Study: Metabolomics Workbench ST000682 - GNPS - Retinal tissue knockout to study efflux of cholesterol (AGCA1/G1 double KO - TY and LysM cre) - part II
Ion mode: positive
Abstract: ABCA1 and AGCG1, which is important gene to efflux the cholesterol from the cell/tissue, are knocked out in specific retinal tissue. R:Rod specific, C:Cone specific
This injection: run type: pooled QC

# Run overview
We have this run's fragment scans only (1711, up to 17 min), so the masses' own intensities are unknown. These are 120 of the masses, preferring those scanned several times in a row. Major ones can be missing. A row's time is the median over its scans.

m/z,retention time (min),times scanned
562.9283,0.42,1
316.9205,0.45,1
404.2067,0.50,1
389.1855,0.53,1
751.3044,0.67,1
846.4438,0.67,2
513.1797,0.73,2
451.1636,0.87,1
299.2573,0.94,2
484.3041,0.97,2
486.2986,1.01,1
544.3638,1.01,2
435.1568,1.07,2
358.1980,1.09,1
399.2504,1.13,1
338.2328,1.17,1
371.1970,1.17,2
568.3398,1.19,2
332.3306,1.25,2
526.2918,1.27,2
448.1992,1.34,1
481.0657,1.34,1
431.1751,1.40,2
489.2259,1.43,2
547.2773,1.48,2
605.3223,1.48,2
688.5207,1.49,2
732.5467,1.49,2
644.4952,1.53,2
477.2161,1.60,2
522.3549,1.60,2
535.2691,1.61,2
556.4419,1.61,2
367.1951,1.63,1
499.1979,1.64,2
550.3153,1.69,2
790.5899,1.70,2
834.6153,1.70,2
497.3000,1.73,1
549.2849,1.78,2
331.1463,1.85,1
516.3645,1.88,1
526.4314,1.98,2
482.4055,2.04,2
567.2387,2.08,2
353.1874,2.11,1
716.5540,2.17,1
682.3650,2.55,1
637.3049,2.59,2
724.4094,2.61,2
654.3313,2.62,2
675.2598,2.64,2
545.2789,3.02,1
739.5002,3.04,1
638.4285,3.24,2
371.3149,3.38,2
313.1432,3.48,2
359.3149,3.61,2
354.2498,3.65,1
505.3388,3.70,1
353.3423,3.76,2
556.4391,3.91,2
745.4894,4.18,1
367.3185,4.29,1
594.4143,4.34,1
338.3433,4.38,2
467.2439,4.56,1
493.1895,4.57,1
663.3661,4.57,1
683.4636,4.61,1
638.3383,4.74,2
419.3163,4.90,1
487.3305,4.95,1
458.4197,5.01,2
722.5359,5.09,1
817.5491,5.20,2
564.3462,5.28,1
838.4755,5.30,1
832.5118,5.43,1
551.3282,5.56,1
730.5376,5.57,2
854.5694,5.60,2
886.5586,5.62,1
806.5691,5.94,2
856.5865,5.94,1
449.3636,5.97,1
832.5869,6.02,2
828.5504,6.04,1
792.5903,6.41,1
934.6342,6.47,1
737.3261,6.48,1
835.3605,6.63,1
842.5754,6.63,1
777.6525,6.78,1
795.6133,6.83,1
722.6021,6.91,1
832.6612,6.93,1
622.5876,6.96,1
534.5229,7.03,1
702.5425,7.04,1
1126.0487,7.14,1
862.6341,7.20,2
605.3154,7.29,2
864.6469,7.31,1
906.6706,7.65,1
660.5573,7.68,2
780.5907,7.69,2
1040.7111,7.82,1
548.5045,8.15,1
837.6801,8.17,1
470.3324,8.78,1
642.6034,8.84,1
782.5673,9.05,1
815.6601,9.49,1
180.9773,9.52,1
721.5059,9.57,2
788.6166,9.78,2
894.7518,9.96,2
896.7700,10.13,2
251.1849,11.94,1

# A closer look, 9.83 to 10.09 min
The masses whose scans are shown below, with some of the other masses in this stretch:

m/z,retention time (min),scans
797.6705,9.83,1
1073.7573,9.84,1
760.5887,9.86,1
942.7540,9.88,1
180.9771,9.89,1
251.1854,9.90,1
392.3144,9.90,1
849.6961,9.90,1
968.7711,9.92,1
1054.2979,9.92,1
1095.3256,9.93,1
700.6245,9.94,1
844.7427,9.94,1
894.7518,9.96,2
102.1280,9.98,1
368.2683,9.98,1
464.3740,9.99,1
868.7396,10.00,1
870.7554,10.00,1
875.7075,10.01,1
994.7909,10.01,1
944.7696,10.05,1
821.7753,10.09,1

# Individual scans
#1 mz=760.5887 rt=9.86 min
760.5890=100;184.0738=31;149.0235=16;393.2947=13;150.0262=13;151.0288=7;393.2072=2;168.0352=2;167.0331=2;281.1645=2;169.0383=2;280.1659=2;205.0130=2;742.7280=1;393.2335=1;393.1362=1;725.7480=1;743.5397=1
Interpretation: phosphatidylcholine; PC 34:1; C42H82NO8P; [M+H]+.
Peak formulas, by exact mass: 149.0235 C8H5O3+; 167.0331 C8H7O4+; 184.0738 C5H15NO4P+; 280.1659 C12H27NO4P+; 760.5890 C42H83NO8P+ precursor

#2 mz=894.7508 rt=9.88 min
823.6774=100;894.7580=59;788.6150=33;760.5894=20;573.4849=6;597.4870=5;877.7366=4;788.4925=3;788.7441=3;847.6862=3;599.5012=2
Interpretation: C57H100NO6+; most likely C57H96O6 as [M+NH4]+. No structure assigned. (p = 0.77).
Peak formulas, by exact mass: 573.4849 C37H65O4+; 597.4870 C39H65O4+; 823.6774 C53H91O6+ loss of C4H9N; 894.7580 C57H100NO6+ precursor

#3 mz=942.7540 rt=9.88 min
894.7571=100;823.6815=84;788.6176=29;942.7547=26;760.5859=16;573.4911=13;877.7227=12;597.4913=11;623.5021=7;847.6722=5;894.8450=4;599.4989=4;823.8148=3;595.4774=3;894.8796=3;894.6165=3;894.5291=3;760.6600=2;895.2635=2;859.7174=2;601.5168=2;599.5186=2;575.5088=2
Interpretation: Tentative composition C61H100NO6+. This scan alone may not settle the call. (p = 0.79).
Peak formulas, by exact mass: 623.5021 C41H67O4+; 760.5859 C49H78NO5+; 788.6176 C51H82NO5+; 877.7227 C56H95NO6+•; 942.7547 C61H100NO6+ precursor

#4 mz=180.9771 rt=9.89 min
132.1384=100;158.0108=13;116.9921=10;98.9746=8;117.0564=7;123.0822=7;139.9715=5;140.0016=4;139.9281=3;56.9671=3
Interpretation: Probably not a sample metabolite as such: iron adduct ion, FeC7H9S+. This scan alone may not settle the call. (p = 0.71)

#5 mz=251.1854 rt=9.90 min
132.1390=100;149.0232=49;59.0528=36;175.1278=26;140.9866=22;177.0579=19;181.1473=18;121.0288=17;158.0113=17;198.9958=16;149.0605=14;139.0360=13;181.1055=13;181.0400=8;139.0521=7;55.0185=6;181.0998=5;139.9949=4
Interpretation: Low-mass fragments fit 132.1390 C7H18NO+.

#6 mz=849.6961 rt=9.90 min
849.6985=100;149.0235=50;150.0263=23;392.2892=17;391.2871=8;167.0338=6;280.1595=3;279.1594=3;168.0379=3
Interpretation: Tentative composition C53H94NaO6+.
Peak formulas, by exact mass: 149.0235 C8H5O3+; 167.0338 C8H7O4+; 279.1594 C16H23O4+; 391.2871 C24H39O4+; 849.6985 C53H94NaO6+ precursor

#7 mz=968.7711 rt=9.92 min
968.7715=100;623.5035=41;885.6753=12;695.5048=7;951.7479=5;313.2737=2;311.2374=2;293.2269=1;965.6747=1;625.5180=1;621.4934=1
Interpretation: [M+NH4]+ of TG 60:12, C63H98O6 (rule-based lipid annotation). Sum composition; the individual chains are not resolved.
Peak formulas, by exact mass: 311.2374 C22H31O+; 313.2737 C19H37O3+; 623.5035 C41H67O4+; 695.5048 C47H67O4+; 951.7479 C63H99O6+ loss of NH3; 968.7715 C63H102NO6+ precursor

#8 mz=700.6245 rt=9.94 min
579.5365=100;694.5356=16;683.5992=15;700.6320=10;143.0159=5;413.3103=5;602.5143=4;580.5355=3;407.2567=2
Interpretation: C42H86NO4S+; most likely C42H82O4S as [M+NH4]+. No structure assigned. This scan alone may not settle the call. (p = 0.79).
Ranked candidates for C42H82O4S [M+NH4]+: octadecyl 3-(3-octadecoxy-3-oxopropyl)sulfanylpropanoate, CCCCCCCCCCCCCCCCCCOC(=O)CCSCCC(=O)OCCCCCCCCCCCCCCCCCC, p=37%; CC(C)CCCCCCCCCCCCCCCOC(=O)CCSCCC(=O)OCCCCCCCCCCCCCCCC(C)C, p=8%; none of these, p=55%
Peak formulas, by exact mass: 143.0159 C6H7O2S+; 579.5365 C37H71O4+; 602.5143 C35H72NO4S+ loss of C7H14; 683.5992 C42H83O4S+ loss of NH3; 700.6320 C42H86NO4S+ precursor

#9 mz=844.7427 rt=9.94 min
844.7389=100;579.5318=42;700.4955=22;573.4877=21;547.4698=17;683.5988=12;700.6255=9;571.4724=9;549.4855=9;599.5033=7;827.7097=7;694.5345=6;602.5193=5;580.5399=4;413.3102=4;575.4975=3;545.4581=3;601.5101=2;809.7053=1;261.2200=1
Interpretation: Tentative composition C53H98NO6+. (p = 0.76).
Peak formulas, by exact mass: 545.4581 C35H61O4+; 547.4698 C35H63O4+; 549.4855 C35H65O4+; 571.4724 C37H63O4+; 573.4877 C37H65O4+; 579.5318 C37H71O4+; 599.5033 C39H67O4+; 602.5193 C38H68NO4+; 683.5988 C45H79O4+; 700.6255 C45H82NO4+; 827.7097 C53H95O6+ loss of NH3; 844.7389 C53H98NO6+ precursor

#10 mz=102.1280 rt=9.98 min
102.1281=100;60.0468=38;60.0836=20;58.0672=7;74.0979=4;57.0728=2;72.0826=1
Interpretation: Tentative composition C6H16N+.

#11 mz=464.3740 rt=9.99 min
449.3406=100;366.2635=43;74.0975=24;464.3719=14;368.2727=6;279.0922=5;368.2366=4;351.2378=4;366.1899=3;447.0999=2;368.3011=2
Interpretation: Tentative composition C28H50NO4+. This scan alone may not settle the call. Some main peaks are unassigned, so the spectrum may be mixed.

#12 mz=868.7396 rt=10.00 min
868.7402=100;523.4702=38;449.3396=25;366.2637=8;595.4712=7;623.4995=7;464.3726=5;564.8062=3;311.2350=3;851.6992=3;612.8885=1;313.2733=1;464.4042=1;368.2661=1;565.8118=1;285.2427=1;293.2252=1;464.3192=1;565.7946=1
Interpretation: Composition C55H98NO6+; not identified further. (p = 0.99). Likely class: Glycerolipids.
Peak formulas, by exact mass: 366.2637 C21H36NO4+; 449.3396 C31H45O2+; 464.3726 C28H50NO4+; 523.4702 C33H63O4+; 595.4712 C39H63O4+; 868.7402 C55H98NO6+ precursor

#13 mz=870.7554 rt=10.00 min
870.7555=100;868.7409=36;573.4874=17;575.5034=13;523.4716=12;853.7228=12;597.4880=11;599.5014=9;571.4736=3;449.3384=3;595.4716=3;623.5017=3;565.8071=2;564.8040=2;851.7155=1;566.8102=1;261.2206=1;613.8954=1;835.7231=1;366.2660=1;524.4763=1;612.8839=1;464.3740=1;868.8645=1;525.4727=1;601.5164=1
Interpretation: Composition C55H100NO6+; not identified further. (p = 0.96). Likely class: Glycerolipids.
Peak formulas, by exact mass: 523.4716 C33H63O4+; 571.4736 C37H63O4+; 573.4874 C37H65O4+; 575.5034 C37H67O4+; 597.4880 C39H65O4+; 599.5014 C39H67O4+; 870.7555 C55H100NO6+ precursor

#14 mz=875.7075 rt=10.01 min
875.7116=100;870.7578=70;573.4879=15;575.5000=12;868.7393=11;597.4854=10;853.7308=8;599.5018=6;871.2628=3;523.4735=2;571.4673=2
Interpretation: Tentative composition C55H96NaO6+.

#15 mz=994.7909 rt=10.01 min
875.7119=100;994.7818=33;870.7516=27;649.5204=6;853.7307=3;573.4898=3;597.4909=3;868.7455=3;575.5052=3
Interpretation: Tentative composition C65H104NO6+. This scan alone may not settle the call. (p = 0.74).
Peak formulas, by exact mass: 649.5204 C43H69O4+; 994.7818 C65H104NO6+ precursor

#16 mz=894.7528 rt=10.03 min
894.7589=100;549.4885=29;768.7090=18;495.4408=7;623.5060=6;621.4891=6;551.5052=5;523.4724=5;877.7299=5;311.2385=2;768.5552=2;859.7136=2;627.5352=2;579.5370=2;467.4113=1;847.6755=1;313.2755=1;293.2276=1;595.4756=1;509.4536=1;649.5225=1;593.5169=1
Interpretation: Composition C57H100NO6+; not identified further. (p = 0.99). Likely class: Glycerolipids.
Peak formulas, by exact mass: 311.2385 C22H31O+; 313.2755 C19H37O3+; 467.4113 C29H55O4+; 495.4408 C31H59O4+; 523.4724 C33H63O4+; 549.4885 C35H65O4+; 551.5052 C35H67O4+; 579.5370 C37H71O4+; 621.4891 C41H65O4+; 623.5060 C41H67O4+; 627.5352 C41H71O4+; 768.7090 C47H94NO6+; 859.7136 C57H95O5+ loss of H2O + NH3; 877.7299 C57H97O6+ loss of NH3; 894.7589 C57H100NO6+ precursor

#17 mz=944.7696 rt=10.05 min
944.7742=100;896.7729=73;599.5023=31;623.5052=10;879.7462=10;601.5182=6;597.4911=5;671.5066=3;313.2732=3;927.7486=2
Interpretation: Composition C61H102NO6+; not identified further.

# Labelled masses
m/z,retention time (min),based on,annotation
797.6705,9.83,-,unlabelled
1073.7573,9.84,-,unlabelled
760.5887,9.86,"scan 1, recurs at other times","PC 34:1, C42H82NO8P [M+H]+ (perhaps background, or a peak's tail)"
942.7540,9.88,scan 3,tentatively C61H100NO6+
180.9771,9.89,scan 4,probably an iron adduct ion
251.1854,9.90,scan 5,unlabelled
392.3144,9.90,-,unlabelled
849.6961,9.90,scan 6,tentatively C53H94NaO6+
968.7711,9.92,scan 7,"TG 60:12, C63H98O6 [M+NH4]+"
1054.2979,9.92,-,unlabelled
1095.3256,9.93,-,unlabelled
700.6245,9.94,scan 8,probably C42H82O4S [M+NH4]+
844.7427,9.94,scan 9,tentatively C53H98NO6+
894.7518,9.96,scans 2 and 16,probably C57H96O6 [M+NH4]+
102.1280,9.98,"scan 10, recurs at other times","tentatively C6H16N+ (perhaps background, or a peak's tail)"
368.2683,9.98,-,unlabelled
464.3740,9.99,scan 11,tentatively C28H50NO4+ (the spectrum may be mixed)
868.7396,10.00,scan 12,C55H98NO6+
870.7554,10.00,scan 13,C55H100NO6+
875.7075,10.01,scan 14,tentatively C55H96NaO6+
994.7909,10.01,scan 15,tentatively C65H104NO6+
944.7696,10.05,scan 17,probably C61H102NO6+
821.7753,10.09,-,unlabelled